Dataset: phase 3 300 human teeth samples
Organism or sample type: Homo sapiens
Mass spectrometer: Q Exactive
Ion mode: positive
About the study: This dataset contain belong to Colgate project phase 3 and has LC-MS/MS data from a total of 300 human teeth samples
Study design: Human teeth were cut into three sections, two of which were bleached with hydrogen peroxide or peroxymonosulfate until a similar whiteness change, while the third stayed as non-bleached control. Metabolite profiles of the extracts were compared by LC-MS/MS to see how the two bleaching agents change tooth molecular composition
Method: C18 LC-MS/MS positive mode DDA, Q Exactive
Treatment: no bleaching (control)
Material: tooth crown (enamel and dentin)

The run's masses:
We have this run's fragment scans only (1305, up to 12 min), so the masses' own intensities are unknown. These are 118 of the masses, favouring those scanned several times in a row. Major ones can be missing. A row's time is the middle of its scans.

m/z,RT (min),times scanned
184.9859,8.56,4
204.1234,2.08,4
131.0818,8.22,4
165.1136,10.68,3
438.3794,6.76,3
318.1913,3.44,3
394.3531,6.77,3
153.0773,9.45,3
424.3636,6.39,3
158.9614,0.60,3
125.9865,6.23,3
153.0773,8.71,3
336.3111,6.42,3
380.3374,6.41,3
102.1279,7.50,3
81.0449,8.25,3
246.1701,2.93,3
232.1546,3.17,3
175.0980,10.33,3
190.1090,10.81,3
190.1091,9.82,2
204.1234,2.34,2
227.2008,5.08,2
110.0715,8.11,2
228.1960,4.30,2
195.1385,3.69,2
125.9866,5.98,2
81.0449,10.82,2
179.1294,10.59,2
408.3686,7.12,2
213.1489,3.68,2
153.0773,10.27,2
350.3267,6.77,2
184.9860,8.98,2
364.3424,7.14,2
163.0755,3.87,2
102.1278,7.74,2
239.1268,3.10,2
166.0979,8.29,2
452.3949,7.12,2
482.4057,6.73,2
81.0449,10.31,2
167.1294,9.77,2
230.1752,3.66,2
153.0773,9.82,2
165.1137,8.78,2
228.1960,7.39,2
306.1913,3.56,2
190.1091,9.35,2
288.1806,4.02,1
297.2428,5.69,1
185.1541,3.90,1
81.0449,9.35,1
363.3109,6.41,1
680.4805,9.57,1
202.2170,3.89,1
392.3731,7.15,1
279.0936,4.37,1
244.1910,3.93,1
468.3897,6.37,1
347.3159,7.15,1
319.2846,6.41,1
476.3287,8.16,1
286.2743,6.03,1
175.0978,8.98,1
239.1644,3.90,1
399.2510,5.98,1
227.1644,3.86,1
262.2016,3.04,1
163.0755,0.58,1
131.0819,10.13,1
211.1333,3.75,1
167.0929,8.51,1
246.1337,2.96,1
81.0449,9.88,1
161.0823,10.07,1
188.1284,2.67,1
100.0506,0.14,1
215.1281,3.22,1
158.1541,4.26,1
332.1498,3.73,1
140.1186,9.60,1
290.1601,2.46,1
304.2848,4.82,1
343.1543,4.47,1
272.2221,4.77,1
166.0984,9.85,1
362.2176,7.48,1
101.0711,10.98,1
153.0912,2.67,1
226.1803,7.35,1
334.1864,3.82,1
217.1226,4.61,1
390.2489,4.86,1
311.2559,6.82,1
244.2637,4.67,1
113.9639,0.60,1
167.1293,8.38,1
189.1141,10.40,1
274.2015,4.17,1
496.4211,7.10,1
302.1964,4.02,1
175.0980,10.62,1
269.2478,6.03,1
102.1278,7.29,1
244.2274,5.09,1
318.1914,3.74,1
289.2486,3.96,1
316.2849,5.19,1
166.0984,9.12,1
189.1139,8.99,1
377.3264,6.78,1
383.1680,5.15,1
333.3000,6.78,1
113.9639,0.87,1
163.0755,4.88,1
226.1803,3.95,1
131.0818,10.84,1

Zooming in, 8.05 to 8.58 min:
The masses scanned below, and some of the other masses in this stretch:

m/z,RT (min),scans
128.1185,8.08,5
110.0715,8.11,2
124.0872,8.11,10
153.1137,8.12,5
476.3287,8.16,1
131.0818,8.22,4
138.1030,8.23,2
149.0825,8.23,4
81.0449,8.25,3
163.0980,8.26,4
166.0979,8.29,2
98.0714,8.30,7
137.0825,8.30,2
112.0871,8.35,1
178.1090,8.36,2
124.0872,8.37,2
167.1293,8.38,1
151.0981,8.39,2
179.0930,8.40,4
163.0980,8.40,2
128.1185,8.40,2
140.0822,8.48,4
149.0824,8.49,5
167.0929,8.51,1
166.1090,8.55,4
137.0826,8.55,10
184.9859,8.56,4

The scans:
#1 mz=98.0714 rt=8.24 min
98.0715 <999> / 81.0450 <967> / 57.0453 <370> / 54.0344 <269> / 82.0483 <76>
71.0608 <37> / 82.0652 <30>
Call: Ion formula C4H8N3+; adduct and structure open.
Peak assignments: 54.0344: C3H4N+ (CH4N2 lost); 57.0453: C2H5N2+ (C2H3N lost); 81.0450: C4H5N2+ (NH3 lost); 98.0715: precursor

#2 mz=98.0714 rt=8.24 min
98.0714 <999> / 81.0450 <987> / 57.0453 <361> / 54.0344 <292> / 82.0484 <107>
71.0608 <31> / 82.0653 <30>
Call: Ion formula C4H8N3+; adduct and structure open.
Peak assignments: 54.0344: C3H4N+ (CH4N2 lost); 57.0453: C2H5N2+ (C2H3N lost); 81.0450: C4H5N2+ (NH3 lost); 98.0714: precursor

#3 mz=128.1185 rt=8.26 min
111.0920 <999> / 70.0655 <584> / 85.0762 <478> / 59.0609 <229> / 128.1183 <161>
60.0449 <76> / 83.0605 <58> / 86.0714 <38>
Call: Ion formula C6H14N3+; adduct and structure open.
Possible structures for C6H13N3 [M+H]+ (probability): 2-(2-methyl-4,5-dihydroimidazol-1-yl)ethanamine, CC1=NCCN1CCN: 0.10; none of these: 0.90
Peak assignments: 59.0609: C2H7N2+ (C4H7N lost); 70.0655: C4H8N+ (C2H6N2 lost); 83.0605: C4H7N2+ (C2H7N lost); 85.0762: C4H9N2+ (C2H5N lost); 111.0920: C6H11N2+ (NH3 lost); 128.1183: precursor

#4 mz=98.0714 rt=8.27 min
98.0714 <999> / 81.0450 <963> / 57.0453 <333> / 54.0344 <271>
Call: Ion formula C4H8N3+; adduct and structure open.
Peak assignments: 54.0344: C3H4N+ (CH4N2 lost); 57.0453: C2H5N2+ (C2H3N lost); 81.0450: C4H5N2+ (NH3 lost); 98.0714: precursor

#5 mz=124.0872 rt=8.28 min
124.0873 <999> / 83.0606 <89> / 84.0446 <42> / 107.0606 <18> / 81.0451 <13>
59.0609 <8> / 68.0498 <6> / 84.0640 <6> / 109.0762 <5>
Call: Ion formula C6H10N3+; adduct and structure open.
Peak assignments: 59.0609: C2H7N2+ (C4H3N lost); 68.0498: C4H6N+ (C2H4N2 lost); 81.0451: C4H5N2+ (C2H5N lost); 83.0606: C4H7N2+ (C2H3N lost); 107.0606: C6H7N2+ (NH3 lost); 124.0873: precursor

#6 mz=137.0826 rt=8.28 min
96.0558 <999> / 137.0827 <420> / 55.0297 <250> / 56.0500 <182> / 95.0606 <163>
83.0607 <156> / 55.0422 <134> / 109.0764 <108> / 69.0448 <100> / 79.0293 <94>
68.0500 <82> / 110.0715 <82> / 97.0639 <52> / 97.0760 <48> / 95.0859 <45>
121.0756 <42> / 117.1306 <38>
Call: Ion formula C6H9N4+; adduct and structure open.
Peak assignments: 55.0297: C2H3N2+ (C4H6N2 lost); 56.0500: C3H6N+ (C3H3N3 lost); 68.0500: C4H6N+ (C2H3N3 lost); 69.0448: C3H5N2+ (C3H4N2 lost); 79.0293: C4H3N2+ (C2H6N2 lost); 83.0607: C4H7N2+ (C2H2N2 lost); 95.0606: C5H7N2+ (CH2N2 lost); 96.0558: C4H6N3+ (C2H3N lost); 97.0760: C5H9N2+ (CN2 lost); 110.0715: C5H8N3+ (HCN lost); 137.0827: precursor

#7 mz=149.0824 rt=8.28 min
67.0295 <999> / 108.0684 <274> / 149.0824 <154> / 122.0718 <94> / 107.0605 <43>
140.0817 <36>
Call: Ion formula C7H9N4+; adduct and structure open.
Peak assignments: 67.0295: C3H3N2+ (C4H6N2 lost); 107.0605: C6H7N2+ (CH2N2 lost); 108.0684: C6H8N2+•; 122.0718: C6H8N3+ (HCN lost); 149.0824: precursor

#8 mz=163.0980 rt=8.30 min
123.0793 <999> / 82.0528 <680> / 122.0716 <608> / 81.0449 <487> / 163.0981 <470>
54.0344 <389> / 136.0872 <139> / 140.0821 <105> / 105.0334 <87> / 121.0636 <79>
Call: Ion formula C8H11N4+; adduct and structure open.
Peak assignments: 54.0344: C3H4N+; 81.0449: C4H5N2+ (C4H6N2 lost); 122.0716: C6H8N3+ (C2H3N lost); 123.0793: C6H9N3+•; 136.0872: C7H10N3+ (HCN lost); 163.0981: precursor

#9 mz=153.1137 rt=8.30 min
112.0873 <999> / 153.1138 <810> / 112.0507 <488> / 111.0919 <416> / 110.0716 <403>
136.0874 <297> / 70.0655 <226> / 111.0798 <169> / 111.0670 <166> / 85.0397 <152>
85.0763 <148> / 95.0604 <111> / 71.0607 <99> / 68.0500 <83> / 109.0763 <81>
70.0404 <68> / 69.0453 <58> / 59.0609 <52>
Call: Ion formula C7H13N4+; adduct and structure open.
Peak assignments: 59.0609: C2H7N2+ (C5H6N2 lost); 68.0500: C4H6N+ (C3H7N3 lost); 69.0453: C3H5N2+ (C4H8N2 lost); 70.0655: C4H8N+ (C3H5N3 lost); 71.0607: C3H7N2+ (C4H6N2 lost); 85.0763: C4H9N2+ (C3H4N2 lost); 95.0604: C5H7N2+ (C2H6N2 lost); 109.0763: C6H9N2+ (CH4N2 lost); 110.0716: C5H8N3+ (C2H5N lost); 111.0670: C4H7N4+ (C3H6 lost); 111.0919: C6H11N2+ (CH2N2 lost); 112.0873: C5H10N3+ (C2H3N lost); 136.0874: C7H10N3+ (NH3 lost); 153.1138: precursor

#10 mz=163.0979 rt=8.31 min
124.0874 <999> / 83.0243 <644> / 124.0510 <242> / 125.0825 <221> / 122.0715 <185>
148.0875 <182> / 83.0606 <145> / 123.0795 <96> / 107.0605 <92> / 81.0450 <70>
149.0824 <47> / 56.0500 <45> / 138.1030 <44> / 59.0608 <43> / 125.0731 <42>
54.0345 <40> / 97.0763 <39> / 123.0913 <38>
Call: Ion formula C8H11N4+; adduct and structure open.
Peak assignments: 54.0345: C3H4N+; 56.0500: C3H6N+; 59.0608: C2H7N2+; 81.0450: C4H5N2+ (C4H6N2 lost); 83.0606: C4H7N2+ (C4H4N2 lost); 107.0605: C6H7N2+ (C2H4N2 lost); 122.0715: C6H8N3+ (C2H3N lost); 124.0874: C6H10N3+ (C2HN lost); 125.0825: C5H9N4+ (C3H2 lost); 149.0824: C7H9N4+ (CH2 lost)

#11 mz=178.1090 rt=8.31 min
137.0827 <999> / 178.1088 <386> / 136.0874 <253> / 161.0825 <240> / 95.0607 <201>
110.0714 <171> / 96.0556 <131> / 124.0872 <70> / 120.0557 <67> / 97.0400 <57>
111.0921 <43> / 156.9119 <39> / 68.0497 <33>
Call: Ion formula C8H12N5+; adduct and structure open.
Peak assignments: 95.0607: C5H7N2+ (C3H5N3 lost); 96.0556: C4H6N3+ (C4H6N2 lost); 110.0714: C5H8N3+ (C3H4N2 lost); 111.0921: C6H11N2+ (C2HN3 lost); 120.0557: C6H6N3+ (C2H6N2 lost); 124.0872: C6H10N3+ (C2H2N2 lost); 136.0874: C7H10N3+ (CH2N2 lost); 137.0827: C6H9N4+ (C2H3N lost); 161.0825: C8H9N4+ (NH3 lost); 178.1088: precursor

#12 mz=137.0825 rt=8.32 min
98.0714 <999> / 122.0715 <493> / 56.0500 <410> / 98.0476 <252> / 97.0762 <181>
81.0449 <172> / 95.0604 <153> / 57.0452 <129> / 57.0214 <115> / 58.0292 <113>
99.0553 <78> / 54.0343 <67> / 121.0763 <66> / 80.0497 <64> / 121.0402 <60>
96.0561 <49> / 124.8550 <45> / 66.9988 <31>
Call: Ion formula C6H9N4+; adduct and structure open.
Peak assignments: 54.0343: C3H4N+ (C3H5N3 lost); 56.0500: C3H6N+ (C3H3N3 lost); 57.0452: C2H5N2+ (C4H4N2 lost); 80.0497: C5H6N+ (CH3N3 lost); 81.0449: C4H5N2+ (C2H4N2 lost); 95.0604: C5H7N2+ (CH2N2 lost); 96.0561: C4H6N3+ (C2H3N lost); 97.0762: C5H9N2+ (CN2 lost); 98.0714: C4H8N3+ (C2HN lost)

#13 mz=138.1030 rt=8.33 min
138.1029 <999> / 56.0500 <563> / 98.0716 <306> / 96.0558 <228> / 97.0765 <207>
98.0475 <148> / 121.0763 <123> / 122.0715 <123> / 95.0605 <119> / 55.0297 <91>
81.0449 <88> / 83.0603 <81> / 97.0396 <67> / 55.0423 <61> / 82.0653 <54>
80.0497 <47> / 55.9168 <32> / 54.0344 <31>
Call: Ion formula C7H12N3+; adduct and structure open.
Peak assignments: 54.0344: C3H4N+ (C4H8N2 lost); 55.0297: C2H3N2+ (C5H9N lost); 56.0500: C3H6N+ (C4H6N2 lost); 80.0497: C5H6N+ (C2H6N2 lost); 81.0449: C4H5N2+ (C3H7N lost); 82.0653: C5H8N+ (C2H4N2 lost); 83.0603: C4H7N2+ (C3H5N lost); 95.0605: C5H7N2+ (C2H5N lost); 96.0558: C4H6N3+ (C3H6 lost); 97.0765: C5H9N2+ (C2H3N lost); 98.0716: C4H8N3+ (C3H4 lost); 121.0763: C7H9N2+ (NH3 lost); 122.0715: C6H8N3+ (CH4 lost); 138.1029: precursor

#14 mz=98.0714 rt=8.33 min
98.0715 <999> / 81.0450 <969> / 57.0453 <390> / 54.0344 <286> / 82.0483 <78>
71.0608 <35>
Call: Ion formula C4H8N3+; adduct and structure open.
Peak assignments: 54.0344: C3H4N+ (CH4N2 lost); 57.0453: C2H5N2+ (C2H3N lost); 81.0450: C4H5N2+ (NH3 lost); 98.0715: precursor

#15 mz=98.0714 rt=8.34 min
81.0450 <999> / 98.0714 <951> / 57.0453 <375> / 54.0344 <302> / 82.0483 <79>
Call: Ion formula C4H8N3+; adduct and structure open.
Peak assignments: 54.0344: C3H4N+ (CH4N2 lost); 57.0453: C2H5N2+ (C2H3N lost); 81.0450: C4H5N2+ (NH3 lost); 98.0714: precursor

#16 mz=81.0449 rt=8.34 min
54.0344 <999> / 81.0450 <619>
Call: Ion formula C4H5N2+; adduct and structure open. May be an in-source fragment.
Peak assignments: 54.0344: C3H4N+ (HCN lost); 81.0450: precursor

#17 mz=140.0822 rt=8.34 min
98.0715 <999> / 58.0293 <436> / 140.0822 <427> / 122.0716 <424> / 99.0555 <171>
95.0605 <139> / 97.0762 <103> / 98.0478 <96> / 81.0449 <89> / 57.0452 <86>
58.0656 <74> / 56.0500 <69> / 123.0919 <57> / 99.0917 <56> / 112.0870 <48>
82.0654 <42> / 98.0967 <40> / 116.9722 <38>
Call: Likely formula C6H9N3O ([M+H]+, ion C6H10N3O+).
Peak assignments: 56.0500: C3H6N+ (C3H4N2O lost); 57.0452: C2H5N2+ (C4H5NO lost); 58.0293: C2H4NO+ (C4H6N2 lost); 58.0656: C3H8N+ (C3H2N2O lost); 81.0449: C4H5N2+ (C2H5NO lost); 82.0654: C5H8N+ (CH2N2O lost); 95.0605: C5H7N2+ (CH3NO lost); 97.0762: C5H9N2+ (HNCO lost); 98.0715: C4H8N3+ (C2H2O lost); 99.0555: C4H7N2O+ (C2H3N lost); 112.0870: C5H10N3+ (CO lost); 122.0716: C6H8N3+ (H2O lost); 140.0822: precursor

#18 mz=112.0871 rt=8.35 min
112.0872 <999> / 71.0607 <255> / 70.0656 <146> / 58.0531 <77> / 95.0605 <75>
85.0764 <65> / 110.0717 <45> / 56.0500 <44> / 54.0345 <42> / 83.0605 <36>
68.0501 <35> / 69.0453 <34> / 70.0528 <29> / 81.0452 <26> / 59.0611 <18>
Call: Ion formula C5H10N3+; adduct and structure open.
Peak assignments: 54.0345: C3H4N+ (C2H6N2 lost); 56.0500: C3H6N+ (C2H4N2 lost); 59.0611: C2H7N2+ (C3H3N lost); 68.0501: C4H6N+ (CH4N2 lost); 69.0453: C3H5N2+ (C2H5N lost); 70.0656: C4H8N+ (CH2N2 lost); 71.0607: C3H7N2+ (C2H3N lost); 81.0452: C4H5N2+ (CH5N lost); 83.0605: C4H7N2+ (CH3N lost); 85.0764: C4H9N2+ (HCN lost); 95.0605: C5H7N2+ (NH3 lost); 112.0872: precursor

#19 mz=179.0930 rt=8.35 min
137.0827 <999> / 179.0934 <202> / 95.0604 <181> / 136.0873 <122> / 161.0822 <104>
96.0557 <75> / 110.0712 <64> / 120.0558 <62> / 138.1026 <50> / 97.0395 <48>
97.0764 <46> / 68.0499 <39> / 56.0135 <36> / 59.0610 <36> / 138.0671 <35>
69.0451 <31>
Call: Ion formula C8H11N4O+; adduct and structure open.
Peak assignments: 95.0604: C5H7N2+ (C3H4N2O lost); 96.0557: C4H6N3+ (C4H5NO lost); 97.0395: C4H5N2O+ (C4H6N2 lost); 97.0764: C5H9N2+ (C3H2N2O lost); 110.0712: C5H8N3+ (C3H3NO lost); 120.0558: C6H6N3+ (C2H5NO lost); 136.0873: C7H10N3+ (HNCO lost); 137.0827: C6H9N4+ (C2H2O lost); 161.0822: C8H9N4+ (H2O lost); 179.0934: precursor

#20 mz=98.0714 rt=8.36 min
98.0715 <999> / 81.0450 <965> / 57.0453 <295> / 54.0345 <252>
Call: Ion formula C4H8N3+; adduct and structure open.
Peak assignments: 54.0345: C3H4N+ (CH4N2 lost); 57.0453: C2H5N2+ (C2H3N lost); 81.0450: C4H5N2+ (NH3 lost); 98.0715: precursor

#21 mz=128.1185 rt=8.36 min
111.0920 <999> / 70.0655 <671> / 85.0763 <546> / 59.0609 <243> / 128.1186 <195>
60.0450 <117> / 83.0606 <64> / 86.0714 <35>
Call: Ion formula C6H14N3+; adduct and structure open.
Possible structures for C6H13N3 [M+H]+ (probability): 2-(2-methyl-4,5-dihydroimidazol-1-yl)ethanamine, CC1=NCCN1CCN: 0.10; none of these: 0.90
Peak assignments: 59.0609: C2H7N2+ (C4H7N lost); 70.0655: C4H8N+ (C2H6N2 lost); 83.0606: C4H7N2+ (C2H7N lost); 85.0763: C4H9N2+ (C2H5N lost); 111.0920: C6H11N2+ (NH3 lost); 128.1186: precursor

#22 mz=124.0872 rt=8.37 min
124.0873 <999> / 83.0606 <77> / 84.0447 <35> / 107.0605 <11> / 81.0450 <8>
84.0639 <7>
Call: Ion formula C6H10N3+; adduct and structure open.
Peak assignments: 81.0450: C4H5N2+ (C2H5N lost); 83.0606: C4H7N2+ (C2H3N lost); 107.0605: C6H7N2+ (NH3 lost); 124.0873: precursor

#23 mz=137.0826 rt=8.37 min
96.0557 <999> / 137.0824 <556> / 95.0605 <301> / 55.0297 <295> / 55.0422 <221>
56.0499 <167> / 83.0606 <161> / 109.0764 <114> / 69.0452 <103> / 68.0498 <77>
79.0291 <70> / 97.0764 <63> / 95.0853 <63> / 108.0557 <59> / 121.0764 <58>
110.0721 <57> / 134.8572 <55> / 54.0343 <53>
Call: Ion formula C6H9N4+; adduct and structure open.
Peak assignments: 54.0343: C3H4N+ (C3H5N3 lost); 55.0297: C2H3N2+ (C4H6N2 lost); 56.0499: C3H6N+ (C3H3N3 lost); 68.0498: C4H6N+ (C2H3N3 lost); 69.0452: C3H5N2+ (C3H4N2 lost); 79.0291: C4H3N2+ (C2H6N2 lost); 83.0606: C4H7N2+ (C2H2N2 lost); 95.0605: C5H7N2+ (CH2N2 lost); 96.0557: C4H6N3+ (C2H3N lost); 97.0764: C5H9N2+ (CN2 lost); 108.0557: C5H6N3+ (CH3N lost); 110.0721: C5H8N3+ (HCN lost); 137.0824: precursor

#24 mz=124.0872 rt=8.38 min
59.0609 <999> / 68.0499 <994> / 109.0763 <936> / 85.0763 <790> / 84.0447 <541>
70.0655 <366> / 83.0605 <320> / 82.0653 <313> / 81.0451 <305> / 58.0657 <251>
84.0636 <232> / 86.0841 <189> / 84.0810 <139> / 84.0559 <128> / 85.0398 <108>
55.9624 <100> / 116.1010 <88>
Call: Ion formula C6H10N3+; adduct and structure open.
Peak assignments: 58.0657: C3H8N+ (C3H2N2 lost); 59.0609: C2H7N2+ (C4H3N lost); 68.0499: C4H6N+ (C2H4N2 lost); 70.0655: C4H8N+ (C2H2N2 lost); 81.0451: C4H5N2+ (C2H5N lost); 82.0653: C5H8N+ (CH2N2 lost); 83.0605: C4H7N2+ (C2H3N lost); 84.0559: C3H6N3+ (C3H4 lost); 84.0810: C5H10N+ (CN2 lost); 85.0763: C4H9N2+ (C2HN lost)

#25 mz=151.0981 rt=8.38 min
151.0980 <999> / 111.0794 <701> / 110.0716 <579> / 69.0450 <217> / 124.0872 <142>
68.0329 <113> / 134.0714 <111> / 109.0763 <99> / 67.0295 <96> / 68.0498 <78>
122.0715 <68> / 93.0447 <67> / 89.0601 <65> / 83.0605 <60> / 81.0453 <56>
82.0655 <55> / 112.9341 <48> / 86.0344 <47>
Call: Ion formula C7H11N4+; adduct and structure open.
Peak assignments: 67.0295: C3H3N2+ (C4H8N2 lost); 68.0498: C4H6N+ (C3H5N3 lost); 69.0450: C3H5N2+ (C4H6N2 lost); 81.0453: C4H5N2+ (C3H6N2 lost); 82.0655: C5H8N+ (C2H3N3 lost); 83.0605: C4H7N2+ (C3H4N2 lost); 93.0447: C5H5N2+ (C2H6N2 lost); 109.0763: C6H9N2+ (CH2N2 lost); 110.0716: C5H8N3+ (C2H3N lost); 122.0715: C6H8N3+ (CH3N lost); 124.0872: C6H10N3+ (HCN lost); 134.0714: C7H8N3+ (NH3 lost); 151.0980: precursor

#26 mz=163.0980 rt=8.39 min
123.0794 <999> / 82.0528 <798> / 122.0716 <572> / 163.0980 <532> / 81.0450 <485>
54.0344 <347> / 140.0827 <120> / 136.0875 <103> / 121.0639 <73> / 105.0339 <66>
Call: Ion formula C8H11N4+; adduct and structure open.
Peak assignments: 54.0344: C3H4N+; 81.0450: C4H5N2+ (C4H6N2 lost); 122.0716: C6H8N3+ (C2H3N lost); 123.0794: C6H9N3+•; 136.0875: C7H10N3+ (HCN lost); 163.0980: precursor

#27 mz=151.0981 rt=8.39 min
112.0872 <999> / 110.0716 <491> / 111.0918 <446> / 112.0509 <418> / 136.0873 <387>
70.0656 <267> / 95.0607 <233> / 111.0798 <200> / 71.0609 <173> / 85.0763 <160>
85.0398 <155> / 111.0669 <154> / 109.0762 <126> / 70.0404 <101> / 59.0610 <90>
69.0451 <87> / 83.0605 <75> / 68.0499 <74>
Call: Ion formula C7H11N4+; adduct and structure open.
Peak assignments: 59.0610: C2H7N2+ (C5H4N2 lost); 68.0499: C4H6N+ (C3H5N3 lost); 69.0451: C3H5N2+ (C4H6N2 lost); 70.0656: C4H8N+ (C3H3N3 lost); 71.0609: C3H7N2+ (C4H4N2 lost); 83.0605: C4H7N2+ (C3H4N2 lost); 85.0763: C4H9N2+ (C3H2N2 lost); 95.0607: C5H7N2+ (C2H4N2 lost); 109.0762: C6H9N2+ (CH2N2 lost); 110.0716: C5H8N3+ (C2H3N lost); 111.0669: C4H7N4+ (C3H4 lost); 111.0918: C6H11N2+ (CN2 lost); 112.0872: C5H10N3+ (C2HN lost)

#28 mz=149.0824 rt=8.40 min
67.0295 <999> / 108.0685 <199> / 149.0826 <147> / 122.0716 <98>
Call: Ion formula C7H9N4+; adduct and structure open.
Peak assignments: 67.0295: C3H3N2+ (C4H6N2 lost); 108.0685: C6H8N2+•; 122.0716: C6H8N3+ (HCN lost); 149.0826: precursor

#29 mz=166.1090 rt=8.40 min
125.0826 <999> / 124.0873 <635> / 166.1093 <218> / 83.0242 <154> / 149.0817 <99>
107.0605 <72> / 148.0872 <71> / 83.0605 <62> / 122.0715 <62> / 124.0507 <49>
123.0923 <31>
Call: Ion formula C7H12N5+; adduct and structure open.
Peak assignments: 83.0605: C4H7N2+ (C3H5N3 lost); 107.0605: C6H7N2+ (CH5N3 lost); 122.0715: C6H8N3+ (CH4N2 lost); 124.0873: C6H10N3+ (CH2N2 lost); 125.0826: C5H9N4+ (C2H3N lost); 149.0817: C7H9N4+ (NH3 lost); 166.1093: precursor

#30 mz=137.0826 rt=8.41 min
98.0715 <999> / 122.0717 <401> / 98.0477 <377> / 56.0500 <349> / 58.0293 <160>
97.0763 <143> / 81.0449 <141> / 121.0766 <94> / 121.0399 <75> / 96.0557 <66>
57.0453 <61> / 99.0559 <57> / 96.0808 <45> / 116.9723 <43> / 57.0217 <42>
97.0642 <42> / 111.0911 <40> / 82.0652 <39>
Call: Ion formula C6H9N4+; adduct and structure open.
Peak assignments: 56.0500: C3H6N+ (C3H3N3 lost); 57.0453: C2H5N2+ (C4H4N2 lost); 81.0449: C4H5N2+ (C2H4N2 lost); 96.0557: C4H6N3+ (C2H3N lost); 97.0763: C5H9N2+ (CN2 lost); 98.0715: C4H8N3+ (C2HN lost)

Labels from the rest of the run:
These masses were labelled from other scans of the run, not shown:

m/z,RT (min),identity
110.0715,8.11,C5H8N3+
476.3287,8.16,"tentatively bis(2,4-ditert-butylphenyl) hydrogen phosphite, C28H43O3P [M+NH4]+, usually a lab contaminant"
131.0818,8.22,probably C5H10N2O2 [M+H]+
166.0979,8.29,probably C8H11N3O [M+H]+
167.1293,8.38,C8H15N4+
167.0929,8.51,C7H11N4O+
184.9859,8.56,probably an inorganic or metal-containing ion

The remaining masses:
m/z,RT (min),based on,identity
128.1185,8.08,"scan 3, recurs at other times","C6H14N3+ (perhaps background, or a peak's tail)"
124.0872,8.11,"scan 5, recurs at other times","C6H10N3+ (perhaps background, or a peak's tail)"
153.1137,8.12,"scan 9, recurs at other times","C7H13N4+ (perhaps background, or a peak's tail)"
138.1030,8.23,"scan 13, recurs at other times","C7H12N3+ (perhaps background, or a peak's tail)"
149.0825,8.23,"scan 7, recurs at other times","C7H9N4+ (perhaps background, or a peak's tail)"
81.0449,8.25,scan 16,C4H5N2+
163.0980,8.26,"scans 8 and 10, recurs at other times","C8H11N4+ (perhaps background, or a peak's tail)"
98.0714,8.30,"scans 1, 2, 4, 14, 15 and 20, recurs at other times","C4H8N3+ (perhaps background, or a peak's tail)"
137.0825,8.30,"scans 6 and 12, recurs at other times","C6H9N4+ (perhaps background, or a peak's tail)"
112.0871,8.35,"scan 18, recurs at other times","C5H10N3+ (perhaps background, or a peak's tail)"
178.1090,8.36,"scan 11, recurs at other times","C8H12N5+ (perhaps background, or a peak's tail)"
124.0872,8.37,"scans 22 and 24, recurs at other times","C6H10N3+ (perhaps background, or a peak's tail)"
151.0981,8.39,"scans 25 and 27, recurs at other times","C7H11N4+ (perhaps background, or a peak's tail)"
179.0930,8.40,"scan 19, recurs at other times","C8H11N4O+ (perhaps background, or a peak's tail)"
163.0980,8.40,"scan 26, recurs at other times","C8H11N4+ (perhaps background, or a peak's tail)"
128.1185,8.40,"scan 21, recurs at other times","C6H14N3+ (perhaps background, or a peak's tail)"
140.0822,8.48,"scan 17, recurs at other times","probably C6H9N3O [M+H]+ (perhaps background, or a peak's tail)"
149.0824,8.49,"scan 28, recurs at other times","C7H9N4+ (perhaps background, or a peak's tail)"
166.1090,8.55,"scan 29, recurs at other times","C7H12N5+ (perhaps background, or a peak's tail)"
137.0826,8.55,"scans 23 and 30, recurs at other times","C6H9N4+ (perhaps background, or a peak's tail)"